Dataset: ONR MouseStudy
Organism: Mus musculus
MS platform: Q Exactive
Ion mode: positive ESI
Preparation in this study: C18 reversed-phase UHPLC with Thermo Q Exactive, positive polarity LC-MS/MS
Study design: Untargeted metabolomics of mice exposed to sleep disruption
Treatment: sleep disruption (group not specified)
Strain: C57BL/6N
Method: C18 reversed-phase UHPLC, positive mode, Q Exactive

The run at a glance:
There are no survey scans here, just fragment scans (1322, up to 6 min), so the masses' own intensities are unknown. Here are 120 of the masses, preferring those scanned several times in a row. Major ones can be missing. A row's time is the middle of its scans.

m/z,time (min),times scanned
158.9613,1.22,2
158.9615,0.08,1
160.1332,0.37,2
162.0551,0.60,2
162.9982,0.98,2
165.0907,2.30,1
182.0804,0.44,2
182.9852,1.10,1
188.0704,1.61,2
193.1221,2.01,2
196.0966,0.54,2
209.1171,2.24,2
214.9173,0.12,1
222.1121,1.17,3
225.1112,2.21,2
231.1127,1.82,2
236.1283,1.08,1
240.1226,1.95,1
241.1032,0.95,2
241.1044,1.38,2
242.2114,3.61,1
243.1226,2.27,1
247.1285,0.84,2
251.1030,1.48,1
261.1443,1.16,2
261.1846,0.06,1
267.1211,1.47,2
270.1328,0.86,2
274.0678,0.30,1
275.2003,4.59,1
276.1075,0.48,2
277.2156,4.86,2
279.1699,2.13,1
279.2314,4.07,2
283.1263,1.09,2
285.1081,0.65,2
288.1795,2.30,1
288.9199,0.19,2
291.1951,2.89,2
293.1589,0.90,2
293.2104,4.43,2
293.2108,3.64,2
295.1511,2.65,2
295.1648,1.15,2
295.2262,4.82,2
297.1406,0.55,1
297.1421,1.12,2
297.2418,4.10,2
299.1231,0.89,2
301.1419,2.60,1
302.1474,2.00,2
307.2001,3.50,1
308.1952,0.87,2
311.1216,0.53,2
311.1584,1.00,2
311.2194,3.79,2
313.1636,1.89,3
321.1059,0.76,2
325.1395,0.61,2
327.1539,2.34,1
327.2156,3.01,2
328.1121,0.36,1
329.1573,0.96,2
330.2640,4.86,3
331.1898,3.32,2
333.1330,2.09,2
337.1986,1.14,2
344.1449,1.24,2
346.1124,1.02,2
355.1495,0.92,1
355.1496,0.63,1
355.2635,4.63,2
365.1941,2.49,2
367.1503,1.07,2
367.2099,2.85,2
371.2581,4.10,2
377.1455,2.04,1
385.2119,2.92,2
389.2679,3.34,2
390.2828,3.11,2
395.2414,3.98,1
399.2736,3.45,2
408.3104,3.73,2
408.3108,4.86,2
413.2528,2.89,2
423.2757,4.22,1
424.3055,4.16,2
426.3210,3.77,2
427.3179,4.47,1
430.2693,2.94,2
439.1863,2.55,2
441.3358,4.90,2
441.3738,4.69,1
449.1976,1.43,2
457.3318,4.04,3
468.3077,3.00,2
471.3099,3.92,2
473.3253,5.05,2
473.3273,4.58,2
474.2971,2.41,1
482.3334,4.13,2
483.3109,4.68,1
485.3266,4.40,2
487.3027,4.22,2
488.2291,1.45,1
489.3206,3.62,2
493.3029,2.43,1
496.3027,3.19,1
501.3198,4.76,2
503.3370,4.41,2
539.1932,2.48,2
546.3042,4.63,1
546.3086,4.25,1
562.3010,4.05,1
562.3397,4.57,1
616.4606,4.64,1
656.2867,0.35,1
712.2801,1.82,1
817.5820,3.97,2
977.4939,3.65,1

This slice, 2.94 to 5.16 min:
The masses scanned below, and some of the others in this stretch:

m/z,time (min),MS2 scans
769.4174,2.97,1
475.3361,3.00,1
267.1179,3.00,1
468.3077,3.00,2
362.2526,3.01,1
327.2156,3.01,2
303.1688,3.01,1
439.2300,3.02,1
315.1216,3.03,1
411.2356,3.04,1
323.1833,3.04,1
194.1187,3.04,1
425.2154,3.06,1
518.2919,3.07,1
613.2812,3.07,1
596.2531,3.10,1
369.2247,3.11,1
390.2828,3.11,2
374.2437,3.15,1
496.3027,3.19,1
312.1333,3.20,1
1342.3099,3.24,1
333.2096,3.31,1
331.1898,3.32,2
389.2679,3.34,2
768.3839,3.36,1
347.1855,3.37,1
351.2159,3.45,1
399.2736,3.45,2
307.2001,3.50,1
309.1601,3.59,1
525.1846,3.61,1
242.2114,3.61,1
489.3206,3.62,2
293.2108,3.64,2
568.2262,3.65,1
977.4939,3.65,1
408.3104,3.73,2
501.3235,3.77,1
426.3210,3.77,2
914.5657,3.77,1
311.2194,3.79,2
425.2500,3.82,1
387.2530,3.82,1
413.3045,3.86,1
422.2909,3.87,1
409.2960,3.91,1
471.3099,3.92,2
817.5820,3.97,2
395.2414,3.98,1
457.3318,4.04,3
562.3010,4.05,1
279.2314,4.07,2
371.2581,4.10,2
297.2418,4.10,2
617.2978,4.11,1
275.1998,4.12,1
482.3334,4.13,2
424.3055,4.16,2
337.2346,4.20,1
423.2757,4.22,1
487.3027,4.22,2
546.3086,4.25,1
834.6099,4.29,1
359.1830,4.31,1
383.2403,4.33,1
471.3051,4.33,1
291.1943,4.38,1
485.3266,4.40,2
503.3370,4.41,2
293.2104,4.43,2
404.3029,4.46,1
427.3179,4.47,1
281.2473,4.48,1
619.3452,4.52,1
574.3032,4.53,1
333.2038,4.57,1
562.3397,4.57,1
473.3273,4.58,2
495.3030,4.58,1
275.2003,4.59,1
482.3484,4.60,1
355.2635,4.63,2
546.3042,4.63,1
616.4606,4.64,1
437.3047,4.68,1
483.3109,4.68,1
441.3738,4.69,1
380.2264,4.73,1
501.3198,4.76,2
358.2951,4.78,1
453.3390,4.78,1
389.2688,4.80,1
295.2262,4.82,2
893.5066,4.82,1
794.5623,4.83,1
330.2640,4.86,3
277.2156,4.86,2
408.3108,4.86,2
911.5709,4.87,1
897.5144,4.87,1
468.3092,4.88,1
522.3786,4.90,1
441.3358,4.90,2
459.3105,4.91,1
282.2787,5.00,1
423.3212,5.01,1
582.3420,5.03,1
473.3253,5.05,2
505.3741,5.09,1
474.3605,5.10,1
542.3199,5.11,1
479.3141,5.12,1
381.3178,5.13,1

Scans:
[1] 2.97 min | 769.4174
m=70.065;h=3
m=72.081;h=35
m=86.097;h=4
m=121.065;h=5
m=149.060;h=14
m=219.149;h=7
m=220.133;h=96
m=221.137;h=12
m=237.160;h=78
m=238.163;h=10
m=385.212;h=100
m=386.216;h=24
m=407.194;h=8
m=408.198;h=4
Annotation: Fragment formulas: 385.212 C22H29N2O4+, 220.133 C13H18NO2+. Best ion formula, uncertain: C44H57N4O8+.

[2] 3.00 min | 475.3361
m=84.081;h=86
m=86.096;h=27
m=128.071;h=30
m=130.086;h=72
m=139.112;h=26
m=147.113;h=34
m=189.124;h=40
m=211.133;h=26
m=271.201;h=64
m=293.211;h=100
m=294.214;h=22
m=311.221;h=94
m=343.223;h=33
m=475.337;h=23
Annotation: Assigned ions: 311.221 C18H31O4+, 271.201 C14H27N2O3+, 130.086 C6H12NO2+, 84.081 C5H10N+. Best ion formula, uncertain: C24H47N2O7+.

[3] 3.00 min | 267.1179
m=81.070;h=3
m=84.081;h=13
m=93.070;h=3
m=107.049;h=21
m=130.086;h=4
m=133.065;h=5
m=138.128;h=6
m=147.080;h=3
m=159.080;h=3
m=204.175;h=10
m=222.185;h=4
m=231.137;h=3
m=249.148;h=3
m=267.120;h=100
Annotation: Fragments with one fitting formula: 138.128 C9H16N+, 93.070 C7H9+, 84.081 C5H10N+, 81.070 C6H9+. Possible markers: 84.081 (lysine or pipecolate immonium).

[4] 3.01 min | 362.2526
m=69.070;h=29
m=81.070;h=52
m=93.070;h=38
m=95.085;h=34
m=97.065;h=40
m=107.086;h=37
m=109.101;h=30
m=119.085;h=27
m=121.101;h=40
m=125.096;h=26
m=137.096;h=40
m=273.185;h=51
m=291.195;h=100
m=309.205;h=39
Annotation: Ion C18H36NO6+, likely [M+NH4]+ of C18H32O6; structure open. A better scan would help confirm this.
Possible structures for C18H32O6 [M+NH4]+ (probability):
  delta14-10-PhytoF, CCC(O)C=CC1OC(C(O)CCCCCCCC(=O)O)CC1O: 0.11
  delta14-9-PhytoF, CCC(O)C=CC(O)C1CC(O)C(CCCCCCCC(=O)O)O1: 0.06
  FA 18:2+4O, CCC(O)C1CC(O)C(C=CC(O)CCCCCCCC(=O)O)O1: 0.05
  delta10-13-PhytoF, CCC1OC(C(O)C=CC(O)CCCCCCCC(=O)O)CC1O: 0.04
  something else: 0.74

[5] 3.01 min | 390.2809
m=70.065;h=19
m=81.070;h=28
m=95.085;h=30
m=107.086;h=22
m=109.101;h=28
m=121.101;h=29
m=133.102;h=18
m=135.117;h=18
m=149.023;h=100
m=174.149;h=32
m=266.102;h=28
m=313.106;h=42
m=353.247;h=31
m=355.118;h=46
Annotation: Fragments with one fitting formula: 109.101 C8H13+, 107.086 C8H11+, 95.085 C7H11+, 81.070 C6H9+, 70.065 C4H8N+. Possible markers: 70.065 (proline immonium).

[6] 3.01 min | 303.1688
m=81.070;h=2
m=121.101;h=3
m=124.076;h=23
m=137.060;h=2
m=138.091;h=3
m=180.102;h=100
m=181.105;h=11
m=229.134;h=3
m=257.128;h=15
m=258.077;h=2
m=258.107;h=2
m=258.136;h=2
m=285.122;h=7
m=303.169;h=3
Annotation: Mass differences fit C2H6O to 257.128. Assigned ions: 180.102 C10H14NO2+, 124.076 C7H10NO+. Best ion formula, uncertain: C17H23N2O3+.

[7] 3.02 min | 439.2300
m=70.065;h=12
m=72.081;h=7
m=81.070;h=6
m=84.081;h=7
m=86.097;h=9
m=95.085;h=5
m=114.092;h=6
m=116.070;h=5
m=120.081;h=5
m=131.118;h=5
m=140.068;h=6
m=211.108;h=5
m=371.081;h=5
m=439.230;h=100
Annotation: Fragments with one fitting formula: 114.092 C6H12NO+, 86.097 C5H12N+, 84.081 C5H10N+, 72.081 C4H10N+, 70.065 C4H8N+. Possible markers: 86.097 (leucine or isoleucine immonium), 84.081 (lysine or pipecolate immonium), 70.065 (proline immonium).

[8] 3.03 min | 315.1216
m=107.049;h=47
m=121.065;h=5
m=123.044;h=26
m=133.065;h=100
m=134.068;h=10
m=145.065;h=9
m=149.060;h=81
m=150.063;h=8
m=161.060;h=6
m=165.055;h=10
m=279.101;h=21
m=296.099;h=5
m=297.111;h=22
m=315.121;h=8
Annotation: Mass differences fit H2O to 297.111, 2 H2O to 279.101. Fragment formulas: 149.060 C9H9O2+, 133.065 C9H9O+. Ion C18H19O5+, likely [M+H]+ of C18H18O5; structure open.
Possible structures for C18H18O5 [M+H]+ (probability):
  5-Hydroxyenterolactone, O=C1OCC(Cc2cccc(O)c2)C1Cc1cc(O)cc(O)c1: 0.26
  4'-Hydroxyenterolactone, O=C1OCC(Cc2ccc(O)c(O)c2)C1Cc1cccc(O)c1: 0.10
  4-Hydroxyenterolactone, O=C1OCC(Cc2cccc(O)c2)C1Cc1ccc(O)c(O)c1: 0.08
  6'-Hydroxyenterolactone, O=C1OCC(Cc2cc(O)ccc2O)C1Cc1cccc(O)c1: 0.04
  6-Hydroxyenterolactone, O=C1OCC(Cc2cccc(O)c2)C1Cc1cc(O)ccc1O: 0.04
  something else: 0.48

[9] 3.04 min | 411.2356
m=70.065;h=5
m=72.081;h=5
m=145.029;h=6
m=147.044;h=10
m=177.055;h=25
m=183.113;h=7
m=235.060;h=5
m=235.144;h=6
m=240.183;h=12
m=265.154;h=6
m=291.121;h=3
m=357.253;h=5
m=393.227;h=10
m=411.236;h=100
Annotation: Fragments with one fitting formula: 72.081 C4H10N+, 70.065 C4H8N+. Possible markers: 70.065 (proline immonium).

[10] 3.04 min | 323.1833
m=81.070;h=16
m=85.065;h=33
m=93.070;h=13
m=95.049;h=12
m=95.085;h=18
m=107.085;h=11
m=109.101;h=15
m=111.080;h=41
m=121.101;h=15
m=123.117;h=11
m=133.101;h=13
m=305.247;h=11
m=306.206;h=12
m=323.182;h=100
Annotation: Fragments with one fitting formula: 109.101 C8H13+, 95.085 C7H11+, 93.070 C7H9+, 85.065 C5H9O+, 81.070 C6H9+.

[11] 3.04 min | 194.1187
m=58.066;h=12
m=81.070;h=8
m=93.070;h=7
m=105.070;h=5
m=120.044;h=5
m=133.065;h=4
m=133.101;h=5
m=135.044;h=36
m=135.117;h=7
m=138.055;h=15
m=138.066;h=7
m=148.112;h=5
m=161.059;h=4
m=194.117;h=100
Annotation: Ion C11H16NO2+, likely [M+H]+ of C11H15NO2; structure open. A better scan would help confirm this.
Possible structures for C11H15NO2 [M+H]+ (probability):
  4-(Butylamino)benzoic acid, CCCCNc1ccc(C(=O)O)cc1: 0.14
  something else: 0.86

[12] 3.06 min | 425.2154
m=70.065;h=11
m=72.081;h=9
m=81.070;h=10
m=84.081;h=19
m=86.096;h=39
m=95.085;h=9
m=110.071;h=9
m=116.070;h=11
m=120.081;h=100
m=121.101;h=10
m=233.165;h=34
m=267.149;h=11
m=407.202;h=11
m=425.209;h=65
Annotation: Fragments with one fitting formula: 120.081 C8H10N+, 116.070 C5H10NO2+, 86.096 C5H12N+, 84.081 C5H10N+, 70.065 C4H8N+. Possible markers: 120.081 (phenylalanine immonium), 86.096 (leucine or isoleucine immonium), 84.081 (lysine or pipecolate immonium).

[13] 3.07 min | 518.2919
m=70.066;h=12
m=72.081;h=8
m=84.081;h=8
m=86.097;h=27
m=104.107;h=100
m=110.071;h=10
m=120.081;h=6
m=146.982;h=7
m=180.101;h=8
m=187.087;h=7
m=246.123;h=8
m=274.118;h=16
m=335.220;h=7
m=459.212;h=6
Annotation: Fragments with one fitting formula: 104.107 C5H14NO+, 86.097 C5H12N+, 84.081 C5H10N+, 72.081 C4H10N+, 70.066 C4H8N+. Possible markers: 104.107 (choline), 86.097 (leucine or isoleucine immonium).

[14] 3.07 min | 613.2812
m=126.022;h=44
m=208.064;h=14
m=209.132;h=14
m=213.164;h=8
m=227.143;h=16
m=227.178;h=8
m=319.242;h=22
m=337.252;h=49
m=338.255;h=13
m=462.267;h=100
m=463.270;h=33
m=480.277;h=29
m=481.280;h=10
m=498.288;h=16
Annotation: Assigned ions: 480.277 C22H42NO10+, 462.267 C22H40NO9+, 227.143 C16H19O+, 126.022 C2H8NO3S+. Tentatively 3-Sulfocholyltaurine, CC(CCC(=O)NCCS(=O)(=O)O)C1CCC2C3C(O)CC4CC(OS(=O)(=O)O)CCC4(C)C3CC(O)C12C or a related isomer (C26H45NO10S2, [M+NH4]+). Likely class: Steroids and steroid derivatives.
Possible structures for C26H45NO10S2 [M+NH4]+ (probability):
  3-Sulfocholyltaurine, CC(CCC(=O)NCCS(=O)(=O)O)C1CCC2C3C(O)CC4CC(OS(=O)(=O)O)CCC4(C)C3CC(O)C12C: 0.28
  CC(CCC(=O)NCCS(=O)(=O)O)C1CCC2C3C(OS(=O)(=O)O)CC4CC(O)CCC4(C)C3CC(O)C12C: 0.14
  CC(CCC(=O)NCCS(=O)(=O)O)C1CCC2C3C(O)CC4CC(O)CCC4(C)C3CC(OS(=O)(=O)O)C12C (in silico): 0.03
  something else: 0.55

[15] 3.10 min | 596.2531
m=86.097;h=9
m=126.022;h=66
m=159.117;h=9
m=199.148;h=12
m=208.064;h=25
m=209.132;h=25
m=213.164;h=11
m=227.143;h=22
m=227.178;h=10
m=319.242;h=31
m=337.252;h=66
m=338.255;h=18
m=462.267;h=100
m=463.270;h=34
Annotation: Comes out with scan 14, and the two masses fit one molecule, C26H45NO10S2, as [M+NH4]+ there and [M+H]+ here. Peaks explained: 462.267 C22H40NO9+, 337.252 C24H33O+, 319.242 C24H31+, 126.022 C2H8NO3S+. Tentatively 3-Sulfocholyltaurine, CC(CCC(=O)NCCS(=O)(=O)O)C1CCC2C3C(O)CC4CC(OS(=O)(=O)O)CCC4(C)C3CC(O)C12C or a related isomer (C26H45NO10S2, [M+H]+). Likely class: Steroids and steroid derivatives.
Possible structures for C26H45NO10S2 [M+H]+ (probability):
  3-Sulfocholyltaurine, CC(CCC(=O)NCCS(=O)(=O)O)C1CCC2C3C(O)CC4CC(OS(=O)(=O)O)CCC4(C)C3CC(O)C12C: 0.40
  CC(CCC(=O)NCCS(=O)(=O)O)C1CCC2C3C(OS(=O)(=O)O)CC4CC(O)CCC4(C)C3CC(O)C12C: 0.13
  CC(CCC(=O)NCCS(=O)(=O)O)C1CCC2C3C(OS(=O)(=O)O)C(O)C4CC(O)CCC4(C)C3CCC12C: 0.06
  something else: 0.41

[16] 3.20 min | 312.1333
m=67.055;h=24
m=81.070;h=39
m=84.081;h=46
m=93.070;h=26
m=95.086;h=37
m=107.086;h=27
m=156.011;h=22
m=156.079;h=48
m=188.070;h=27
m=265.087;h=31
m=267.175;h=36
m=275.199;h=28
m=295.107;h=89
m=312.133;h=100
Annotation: Mass differences fit NH3 to 295.107. Assigned ions: 295.107 C17H15N2O3+, 84.081 C5H10N+, 81.070 C6H9+. Best ion formula, uncertain: C17H18N3O3+.

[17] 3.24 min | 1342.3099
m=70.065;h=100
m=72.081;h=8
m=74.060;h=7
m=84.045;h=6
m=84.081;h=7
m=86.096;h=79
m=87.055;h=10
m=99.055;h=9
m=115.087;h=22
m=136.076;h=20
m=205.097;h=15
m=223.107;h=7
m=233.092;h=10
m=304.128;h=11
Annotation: Fragments with one fitting formula: 115.087 C5H11N2O+, 99.055 C4H7N2O+, 87.055 C3H7N2O+, 86.096 C5H12N+, 70.065 C4H8N+. Possible markers: 70.065 (proline immonium).

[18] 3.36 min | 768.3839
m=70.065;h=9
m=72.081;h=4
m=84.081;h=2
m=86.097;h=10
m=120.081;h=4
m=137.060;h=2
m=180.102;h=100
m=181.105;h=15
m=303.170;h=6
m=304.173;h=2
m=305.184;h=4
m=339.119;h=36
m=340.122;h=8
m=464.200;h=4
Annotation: Fragments with one fitting formula: 86.097 C5H12N+, 70.065 C4H8N+.

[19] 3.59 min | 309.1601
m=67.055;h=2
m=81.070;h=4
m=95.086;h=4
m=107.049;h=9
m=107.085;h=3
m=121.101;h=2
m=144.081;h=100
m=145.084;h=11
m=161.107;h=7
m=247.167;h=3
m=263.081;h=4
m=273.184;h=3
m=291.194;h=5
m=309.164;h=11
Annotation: Peaks explained: 161.107 C10H13N2+, 144.081 C10H10N+, 107.049 C7H7O+, 95.086 C7H11+, 81.070 C6H9+. Ion C19H21N2O2+, likely [M+H]+ of C19H20N2O2; structure open. Likely class: Indoles and derivatives.
Possible structures for C19H20N2O2 [M+H]+ (probability):
  3-(4-hydroxyphenyl)-N-[2-(1H-indol-3-yl)ethyl]propanamide, O=C(CCc1ccc(O)cc1)NCCc1c[nH]c2ccccc12 (in silico): 0.17
  something else: 0.83

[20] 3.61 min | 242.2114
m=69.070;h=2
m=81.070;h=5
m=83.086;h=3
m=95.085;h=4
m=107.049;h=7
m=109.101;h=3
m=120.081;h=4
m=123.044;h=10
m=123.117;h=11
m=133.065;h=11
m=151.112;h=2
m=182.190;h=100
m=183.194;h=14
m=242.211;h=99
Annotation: Fragments: 182.190 C12H24N+, 123.117 C9H15+, 95.085 C7H11+, 81.070 C6H9+, 69.070 C5H9+. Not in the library, but it fragments like Imagabalin (CCCC(C)CC(N)CC(=O)O) offset by +68.0626 = +C5H8. So [M+H]+ of C14H27NO2. The scaffold is a hypothesis.

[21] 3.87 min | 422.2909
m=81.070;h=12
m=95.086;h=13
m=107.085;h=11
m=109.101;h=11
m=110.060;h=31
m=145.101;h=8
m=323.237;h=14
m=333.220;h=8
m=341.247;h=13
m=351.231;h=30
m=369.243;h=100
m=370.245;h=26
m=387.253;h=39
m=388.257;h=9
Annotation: Fragments: 387.253 C24H35O4+, 369.243 C24H33O3+. The ion is C24H40NO5+.

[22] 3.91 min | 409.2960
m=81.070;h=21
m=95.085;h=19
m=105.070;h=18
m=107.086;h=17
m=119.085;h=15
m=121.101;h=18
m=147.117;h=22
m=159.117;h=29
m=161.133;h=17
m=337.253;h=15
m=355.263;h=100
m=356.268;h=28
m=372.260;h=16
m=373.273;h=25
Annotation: Fragment formulas: 355.263 C24H35O2+, 159.117 C12H15+, 147.117 C11H15+, 105.070 C8H9+, 95.085 C7H11+, 81.070 C6H9+. Level 3: C24H40O5 | [M+H]+ | cholic acid or isomer | CC(CCC(=O)O)C1CCC2C3C(O)CC4CC(O)CCC4(C)C3CC(O)C12C Ambiguous: Muricholic acid (CC(CCC(=O)O)C1CCC2C3C(O)C(O)C4CC(O)CCC4(C)C3CCC12C) fits too.

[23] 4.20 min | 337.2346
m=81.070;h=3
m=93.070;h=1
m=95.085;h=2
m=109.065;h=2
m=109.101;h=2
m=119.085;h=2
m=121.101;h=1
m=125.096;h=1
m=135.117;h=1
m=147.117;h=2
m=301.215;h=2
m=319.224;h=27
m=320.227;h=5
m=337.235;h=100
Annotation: Peaks explained: 319.224 C18H32NaO3+, 109.065 C7H9O+, 95.085 C7H11+, 81.070 C6H9+. Ion C18H34NaO4+, likely [M+Na]+ of C18H34O4; structure open.

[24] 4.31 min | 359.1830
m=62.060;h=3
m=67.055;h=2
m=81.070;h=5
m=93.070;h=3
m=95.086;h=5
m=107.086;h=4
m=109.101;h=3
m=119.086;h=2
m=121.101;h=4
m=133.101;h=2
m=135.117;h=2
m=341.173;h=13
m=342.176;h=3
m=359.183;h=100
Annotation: Peaks explained: 341.173 C19H26NaO4+, 107.086 C8H11+, 95.086 C7H11+, 81.070 C6H9+. Ion C19H28NaO5+, likely [M+Na]+ of C19H28O5; structure open.

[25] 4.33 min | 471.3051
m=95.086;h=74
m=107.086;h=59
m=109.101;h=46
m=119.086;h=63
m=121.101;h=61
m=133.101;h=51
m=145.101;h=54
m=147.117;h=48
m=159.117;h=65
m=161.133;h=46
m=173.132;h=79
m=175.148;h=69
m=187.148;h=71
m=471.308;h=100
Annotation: The ion is C27H44NaO5+. Likely class: Steroids and steroid derivatives. This ion alone may not settle the call.

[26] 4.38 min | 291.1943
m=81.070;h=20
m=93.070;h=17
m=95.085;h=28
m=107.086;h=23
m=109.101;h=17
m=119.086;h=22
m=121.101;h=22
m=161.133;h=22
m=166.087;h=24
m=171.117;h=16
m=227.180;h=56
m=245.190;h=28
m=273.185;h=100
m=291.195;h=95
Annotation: Assigned ions: 273.185 C18H25O2+, 227.180 C17H23+, 161.133 C12H17+, 119.086 C9H11+, 107.086 C8H11+, 95.085 C7H11+. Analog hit: Deoxycholic acid | CC(CCC(=O)O)C1CCC2C3CCC4CC(O)CCC4(C)C3CC(O)C12C | [M+H-H2O]+ | delta -84.0939 | -C6H12. Ion formula C18H27O3+. The link is tentative.

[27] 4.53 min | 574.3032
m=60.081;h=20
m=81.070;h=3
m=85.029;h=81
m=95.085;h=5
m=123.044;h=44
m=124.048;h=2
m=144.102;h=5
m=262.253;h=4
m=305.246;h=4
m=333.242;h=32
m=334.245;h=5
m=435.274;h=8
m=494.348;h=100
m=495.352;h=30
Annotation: Fragment formulas: 494.348 C28H48NO6+, 333.242 C21H33O3+, 123.044 C7H7O2+, 85.029 C4H5O2+. Ion C28H48NO9S+, likely [M+H]+ of C28H47NO9S; structure open.
Possible structures for C28H47NO9S [M+H]+ (probability):
  C[N+](C)(C)CC(CC(=O)[O-])OC(=O)CCCCCCCCCCCCCCc1cc(O)cc(OS(=O)(=O)O)c1 (in silico): 0.22
  something else: 0.78

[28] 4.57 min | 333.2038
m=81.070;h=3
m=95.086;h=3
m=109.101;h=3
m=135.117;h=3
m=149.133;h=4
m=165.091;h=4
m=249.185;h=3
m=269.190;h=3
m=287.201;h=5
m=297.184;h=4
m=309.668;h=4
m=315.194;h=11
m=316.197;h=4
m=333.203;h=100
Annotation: The ion is C18H30NaO4+. This ion alone may not settle the call.

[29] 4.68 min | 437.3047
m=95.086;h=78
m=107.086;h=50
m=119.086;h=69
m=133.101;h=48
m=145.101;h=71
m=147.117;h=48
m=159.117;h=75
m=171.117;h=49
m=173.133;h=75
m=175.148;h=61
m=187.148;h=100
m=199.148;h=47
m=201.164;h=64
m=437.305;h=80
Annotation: Best ion formula, uncertain: C27H42NaO3+. This ion alone may not settle the call.

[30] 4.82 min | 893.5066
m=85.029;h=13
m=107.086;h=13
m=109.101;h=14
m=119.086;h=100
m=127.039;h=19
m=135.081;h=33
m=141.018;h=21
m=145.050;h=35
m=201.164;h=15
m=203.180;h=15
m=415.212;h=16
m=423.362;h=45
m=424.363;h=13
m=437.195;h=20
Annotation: Fragments with one fitting formula: 119.086 C9H11+, 109.101 C8H13+, 107.086 C8H11+, 85.029 C4H5O2+.

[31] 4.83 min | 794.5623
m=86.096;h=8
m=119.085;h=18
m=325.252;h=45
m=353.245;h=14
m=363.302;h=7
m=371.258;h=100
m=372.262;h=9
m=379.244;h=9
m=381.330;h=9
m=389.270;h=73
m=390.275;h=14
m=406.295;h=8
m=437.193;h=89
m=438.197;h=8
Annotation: Fragments with one fitting formula: 119.085 C9H11+, 86.096 C5H12N+.

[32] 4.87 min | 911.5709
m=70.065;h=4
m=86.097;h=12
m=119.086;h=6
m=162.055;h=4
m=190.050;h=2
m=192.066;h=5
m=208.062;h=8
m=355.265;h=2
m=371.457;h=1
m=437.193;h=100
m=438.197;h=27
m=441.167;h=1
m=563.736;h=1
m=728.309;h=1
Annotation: Fragments with one fitting formula: 119.086 C9H11+, 86.097 C5H12N+.

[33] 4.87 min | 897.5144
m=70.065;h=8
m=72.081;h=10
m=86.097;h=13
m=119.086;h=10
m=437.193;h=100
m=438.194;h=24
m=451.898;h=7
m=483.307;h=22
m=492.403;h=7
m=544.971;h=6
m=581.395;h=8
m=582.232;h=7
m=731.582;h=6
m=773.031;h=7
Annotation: Fragments with one fitting formula: 119.086 C9H11+, 86.097 C5H12N+, 72.081 C4H10N+, 70.065 C4H8N+.

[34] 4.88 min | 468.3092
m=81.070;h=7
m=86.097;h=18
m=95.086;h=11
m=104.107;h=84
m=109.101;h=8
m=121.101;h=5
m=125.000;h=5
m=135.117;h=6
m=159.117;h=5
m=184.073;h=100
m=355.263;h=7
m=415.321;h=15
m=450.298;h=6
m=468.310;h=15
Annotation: Assigned ions: 184.073 C5H15NO4P+, 104.107 C5H14NO+, 95.086 C7H11+, 86.097 C5H12N+. Lipid: LPC 14:0 (C22H46NO7P, [M+H]+). Branching and the place of the chain on the backbone are not determined.

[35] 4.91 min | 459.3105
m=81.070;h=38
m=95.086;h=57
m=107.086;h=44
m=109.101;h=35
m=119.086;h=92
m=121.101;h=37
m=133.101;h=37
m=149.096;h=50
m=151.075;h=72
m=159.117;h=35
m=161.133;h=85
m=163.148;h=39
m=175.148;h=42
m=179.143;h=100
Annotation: Assigned ions: 179.143 C12H19O+, 161.133 C12H17+, 151.075 C9H11O2+, 149.096 C10H13O+, 119.086 C9H11+, 95.086 C7H11+. The ion is C28H43O5+.

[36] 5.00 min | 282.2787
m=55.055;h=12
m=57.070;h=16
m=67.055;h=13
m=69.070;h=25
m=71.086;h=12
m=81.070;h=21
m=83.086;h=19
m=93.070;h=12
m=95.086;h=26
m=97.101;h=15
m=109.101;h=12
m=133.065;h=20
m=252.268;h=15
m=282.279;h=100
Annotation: Assigned product ions: 95.086 C7H11+, 83.086 C6H11+, 81.070 C6H9+, 69.070 C5H9+. The ion is C18H36NO+.

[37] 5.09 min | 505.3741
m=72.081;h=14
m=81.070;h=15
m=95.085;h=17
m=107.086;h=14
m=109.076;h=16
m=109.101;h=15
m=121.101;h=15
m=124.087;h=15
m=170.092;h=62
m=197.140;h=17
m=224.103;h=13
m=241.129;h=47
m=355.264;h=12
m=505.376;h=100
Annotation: Assigned ions: 241.129 C10H17N4O3+, 170.092 C7H12N3O2+. Best ion formula, uncertain: C28H49N4O4+.
Possible structures for C28H48N4O4 [M+H]+ (probability):
  CCCCCCCCC=CCCCCCCCC(=O)NCCC(=O)NC(Cc1cncn1C)C(=O)O: 0.32
  something else: 0.68

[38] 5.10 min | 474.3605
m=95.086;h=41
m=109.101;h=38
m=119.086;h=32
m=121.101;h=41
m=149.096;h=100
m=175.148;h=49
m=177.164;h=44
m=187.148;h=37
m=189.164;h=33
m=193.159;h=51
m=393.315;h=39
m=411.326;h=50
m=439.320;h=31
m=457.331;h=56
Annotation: Fragment formulas: 457.331 C29H45O4+, 411.326 C28H43O2+, 193.159 C13H21O+, 177.164 C13H21+, 175.148 C13H19+, 149.096 C10H13O+. Ion C29H48NO4+, likely [M+NH4]+ of C29H44O4; structure open.

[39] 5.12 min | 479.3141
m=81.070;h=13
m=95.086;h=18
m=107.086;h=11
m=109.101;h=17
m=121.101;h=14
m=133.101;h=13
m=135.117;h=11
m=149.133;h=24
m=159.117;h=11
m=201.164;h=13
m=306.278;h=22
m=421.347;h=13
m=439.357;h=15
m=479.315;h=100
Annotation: Comes out with scan 38, and together they fit one molecule, C29H44O4, as [M+NH4]+ there and [M+Na]+ here. So this ion is probably C29H44NaO4+.

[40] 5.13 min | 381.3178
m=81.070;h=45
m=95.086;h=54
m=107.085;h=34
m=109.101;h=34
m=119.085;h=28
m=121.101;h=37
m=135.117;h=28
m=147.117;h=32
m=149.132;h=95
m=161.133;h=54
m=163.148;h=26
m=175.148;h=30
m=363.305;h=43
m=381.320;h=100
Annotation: Fragments with one fitting formula: 161.133 C12H17+, 149.132 C11H17+, 109.101 C8H13+, 95.086 C7H11+, 81.070 C6H9+. Ranked ion formulas (unconfirmed): C24H45OS+, score 0.10.

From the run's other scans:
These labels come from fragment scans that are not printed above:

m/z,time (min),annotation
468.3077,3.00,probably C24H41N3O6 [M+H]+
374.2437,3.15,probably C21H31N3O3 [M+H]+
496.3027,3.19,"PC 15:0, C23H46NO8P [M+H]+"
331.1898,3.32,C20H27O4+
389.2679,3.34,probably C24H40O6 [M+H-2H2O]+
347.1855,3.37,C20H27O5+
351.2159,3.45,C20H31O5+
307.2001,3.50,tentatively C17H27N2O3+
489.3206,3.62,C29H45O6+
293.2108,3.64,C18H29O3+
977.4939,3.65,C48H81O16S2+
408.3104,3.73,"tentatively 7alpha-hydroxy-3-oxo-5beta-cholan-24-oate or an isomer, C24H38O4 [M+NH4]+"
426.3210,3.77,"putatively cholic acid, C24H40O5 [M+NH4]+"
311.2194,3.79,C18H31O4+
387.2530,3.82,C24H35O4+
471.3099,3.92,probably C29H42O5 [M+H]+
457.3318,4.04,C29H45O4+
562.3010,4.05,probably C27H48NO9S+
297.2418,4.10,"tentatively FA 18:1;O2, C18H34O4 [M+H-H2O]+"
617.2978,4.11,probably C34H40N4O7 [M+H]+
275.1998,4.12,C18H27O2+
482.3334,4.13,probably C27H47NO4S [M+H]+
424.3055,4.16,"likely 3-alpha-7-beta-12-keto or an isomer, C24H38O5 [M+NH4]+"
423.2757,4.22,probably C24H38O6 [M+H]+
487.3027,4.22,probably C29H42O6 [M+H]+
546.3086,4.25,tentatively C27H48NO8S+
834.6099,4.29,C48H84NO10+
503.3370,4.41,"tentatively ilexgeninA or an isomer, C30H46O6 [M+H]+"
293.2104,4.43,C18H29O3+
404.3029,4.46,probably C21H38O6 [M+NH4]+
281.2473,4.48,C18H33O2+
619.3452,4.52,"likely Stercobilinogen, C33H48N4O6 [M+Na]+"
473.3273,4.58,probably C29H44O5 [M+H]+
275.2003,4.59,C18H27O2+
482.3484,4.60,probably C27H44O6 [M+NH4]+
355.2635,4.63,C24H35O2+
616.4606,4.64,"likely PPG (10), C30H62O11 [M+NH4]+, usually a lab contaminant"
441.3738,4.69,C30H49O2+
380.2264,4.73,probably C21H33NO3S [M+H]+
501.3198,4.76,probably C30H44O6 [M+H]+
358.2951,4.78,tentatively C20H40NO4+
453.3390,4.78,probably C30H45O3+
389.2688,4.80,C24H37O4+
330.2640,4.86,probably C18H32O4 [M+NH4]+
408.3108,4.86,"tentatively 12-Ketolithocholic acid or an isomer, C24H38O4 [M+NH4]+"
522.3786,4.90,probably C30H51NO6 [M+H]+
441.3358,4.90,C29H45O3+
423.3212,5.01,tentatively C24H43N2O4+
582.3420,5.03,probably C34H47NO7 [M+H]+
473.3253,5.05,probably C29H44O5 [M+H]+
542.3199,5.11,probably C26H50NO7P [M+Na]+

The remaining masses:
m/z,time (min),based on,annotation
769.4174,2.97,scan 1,tentatively C44H57N4O8+
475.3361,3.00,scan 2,tentatively C24H47N2O7+
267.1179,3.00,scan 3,not assigned
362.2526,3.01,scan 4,probably C18H32O6 [M+NH4]+
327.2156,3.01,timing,probably [M+H-H2O]+ of the molecule that gives 362.2526 (C18H32O6)
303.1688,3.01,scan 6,tentatively C17H23N2O3+
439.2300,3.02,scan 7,not assigned
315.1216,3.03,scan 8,probably C18H18O5 [M+H]+
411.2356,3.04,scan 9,not assigned
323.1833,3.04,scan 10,not assigned
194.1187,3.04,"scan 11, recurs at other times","probably C11H15NO2 [M+H]+ (perhaps background, or a peak's tail)"
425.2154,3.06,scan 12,not assigned
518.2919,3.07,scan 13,not assigned
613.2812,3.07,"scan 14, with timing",probably [M+NH4]+ of the molecule that gives 596.2531 (tentatively 3-Sulfocholyltaurine or an isomer)
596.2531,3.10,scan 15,"tentatively 3-Sulfocholyltaurine or an isomer, C26H45NO10S2 [M+H]+"
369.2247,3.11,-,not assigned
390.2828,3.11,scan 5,not assigned
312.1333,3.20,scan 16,tentatively C17H18N3O3+
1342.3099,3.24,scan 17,not assigned
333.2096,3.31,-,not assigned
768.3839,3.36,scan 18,not assigned
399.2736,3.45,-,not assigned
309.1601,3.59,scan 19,probably C19H20N2O2 [M+H]+
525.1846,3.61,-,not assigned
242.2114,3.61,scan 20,probably C14H27NO2 [M+H]+
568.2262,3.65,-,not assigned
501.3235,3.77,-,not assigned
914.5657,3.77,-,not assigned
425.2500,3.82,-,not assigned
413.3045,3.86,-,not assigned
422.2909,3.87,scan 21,C24H40NO5+
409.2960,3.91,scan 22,"tentatively cholic acid or an isomer, C24H40O5 [M+H]+"
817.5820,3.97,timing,probably [2M+H]+ of the molecule that gives 409.2960 (tentatively cholic acid or an isomer)
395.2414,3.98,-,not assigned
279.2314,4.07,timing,probably [M+H-2H2O]+ of the molecule that gives 297.2418 (tentatively FA 18:1;O2)
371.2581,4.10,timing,probably [M+H-2H2O]+ of the molecule that gives 424.3055 (likely 3-alpha-7-beta-12-keto or an isomer)
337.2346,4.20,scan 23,probably C18H34O4 [M+Na]+
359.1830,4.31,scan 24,probably C19H28O5 [M+Na]+
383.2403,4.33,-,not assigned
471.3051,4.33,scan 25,probably C27H44NaO5+
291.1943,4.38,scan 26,C18H27O3+
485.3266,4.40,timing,probably [M+H-H2O]+ of the molecule that gives 503.3370 (tentatively ilexgeninA or an isomer)
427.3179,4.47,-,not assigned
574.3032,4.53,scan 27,probably C28H47NO9S [M+H]+
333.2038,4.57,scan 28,probably C18H30NaO4+
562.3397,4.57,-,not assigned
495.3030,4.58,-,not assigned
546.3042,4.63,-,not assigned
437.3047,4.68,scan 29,tentatively C27H42NaO3+
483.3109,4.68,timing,probably [M+H-H2O]+ of the molecule that gives 501.3198 (C30H44O6)
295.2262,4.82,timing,probably [M+H-H2O]+ of the molecule that gives 330.2640 (C18H32O4)
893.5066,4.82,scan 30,not assigned
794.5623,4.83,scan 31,not assigned
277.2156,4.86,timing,probably [M+H-2H2O]+ of the molecule that gives 330.2640 (C18H32O4)
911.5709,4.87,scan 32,not assigned
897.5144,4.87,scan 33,not assigned
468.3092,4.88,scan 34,"LPC 14:0, C22H46NO7P [M+H]+"
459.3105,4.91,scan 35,C28H43O5+
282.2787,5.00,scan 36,C18H36NO+
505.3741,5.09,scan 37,tentatively C28H49N4O4+
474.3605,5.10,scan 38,probably C29H44O4 [M+NH4]+
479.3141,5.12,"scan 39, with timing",probably [M+Na]+ of the molecule that gives 474.3605 (C29H44O4)
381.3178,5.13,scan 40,not assigned

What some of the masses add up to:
- At 3.01 min, 2 masses probably come from one molecule, C18H32O6: 362.2526 [M+NH4]+ and 327.2156 [M+H-H2O]+.
- At 3.10 min, 2 masses probably come from one molecule, tentatively 3-Sulfocholyltaurine or an isomer (C26H45NO10S2): 596.2531 [M+H]+ and 613.2812 [M+NH4]+.
- At 3.91 min, 2 masses probably come from one molecule, tentatively cholic acid or an isomer (C24H40O5): 409.2960 [M+H]+ and 817.5820 [2M+H]+.
- At 4.10 min, 2 masses probably come from one molecule, tentatively FA 18:1;O2 (C18H34O4): 297.2418 [M+H-H2O]+ and 279.2314 [M+H-2H2O]+.
- At 4.16 min, 2 masses probably come from one molecule, likely 3-alpha-7-beta-12-keto or an isomer (C24H38O5): 424.3055 [M+NH4]+ and 371.2581 [M+H-2H2O]+.
- At 4.41 min, 2 masses probably come from one molecule, tentatively ilexgeninA or an isomer (C30H46O6): 503.3370 [M+H]+ and 485.3266 [M+H-H2O]+.
- At 4.76 min, 2 masses probably come from one molecule, C30H44O6: 501.3198 [M+H]+ and 483.3109 [M+H-H2O]+.
- At 4.86 min, 3 masses probably come from one molecule, C18H32O4: 330.2640 [M+NH4]+, 295.2262 [M+H-H2O]+ and 277.2156 [M+H-2H2O]+.
- At 5.10 min, 2 masses probably come from one molecule, C29H44O4: 474.3605 [M+NH4]+ and 479.3141 [M+Na]+.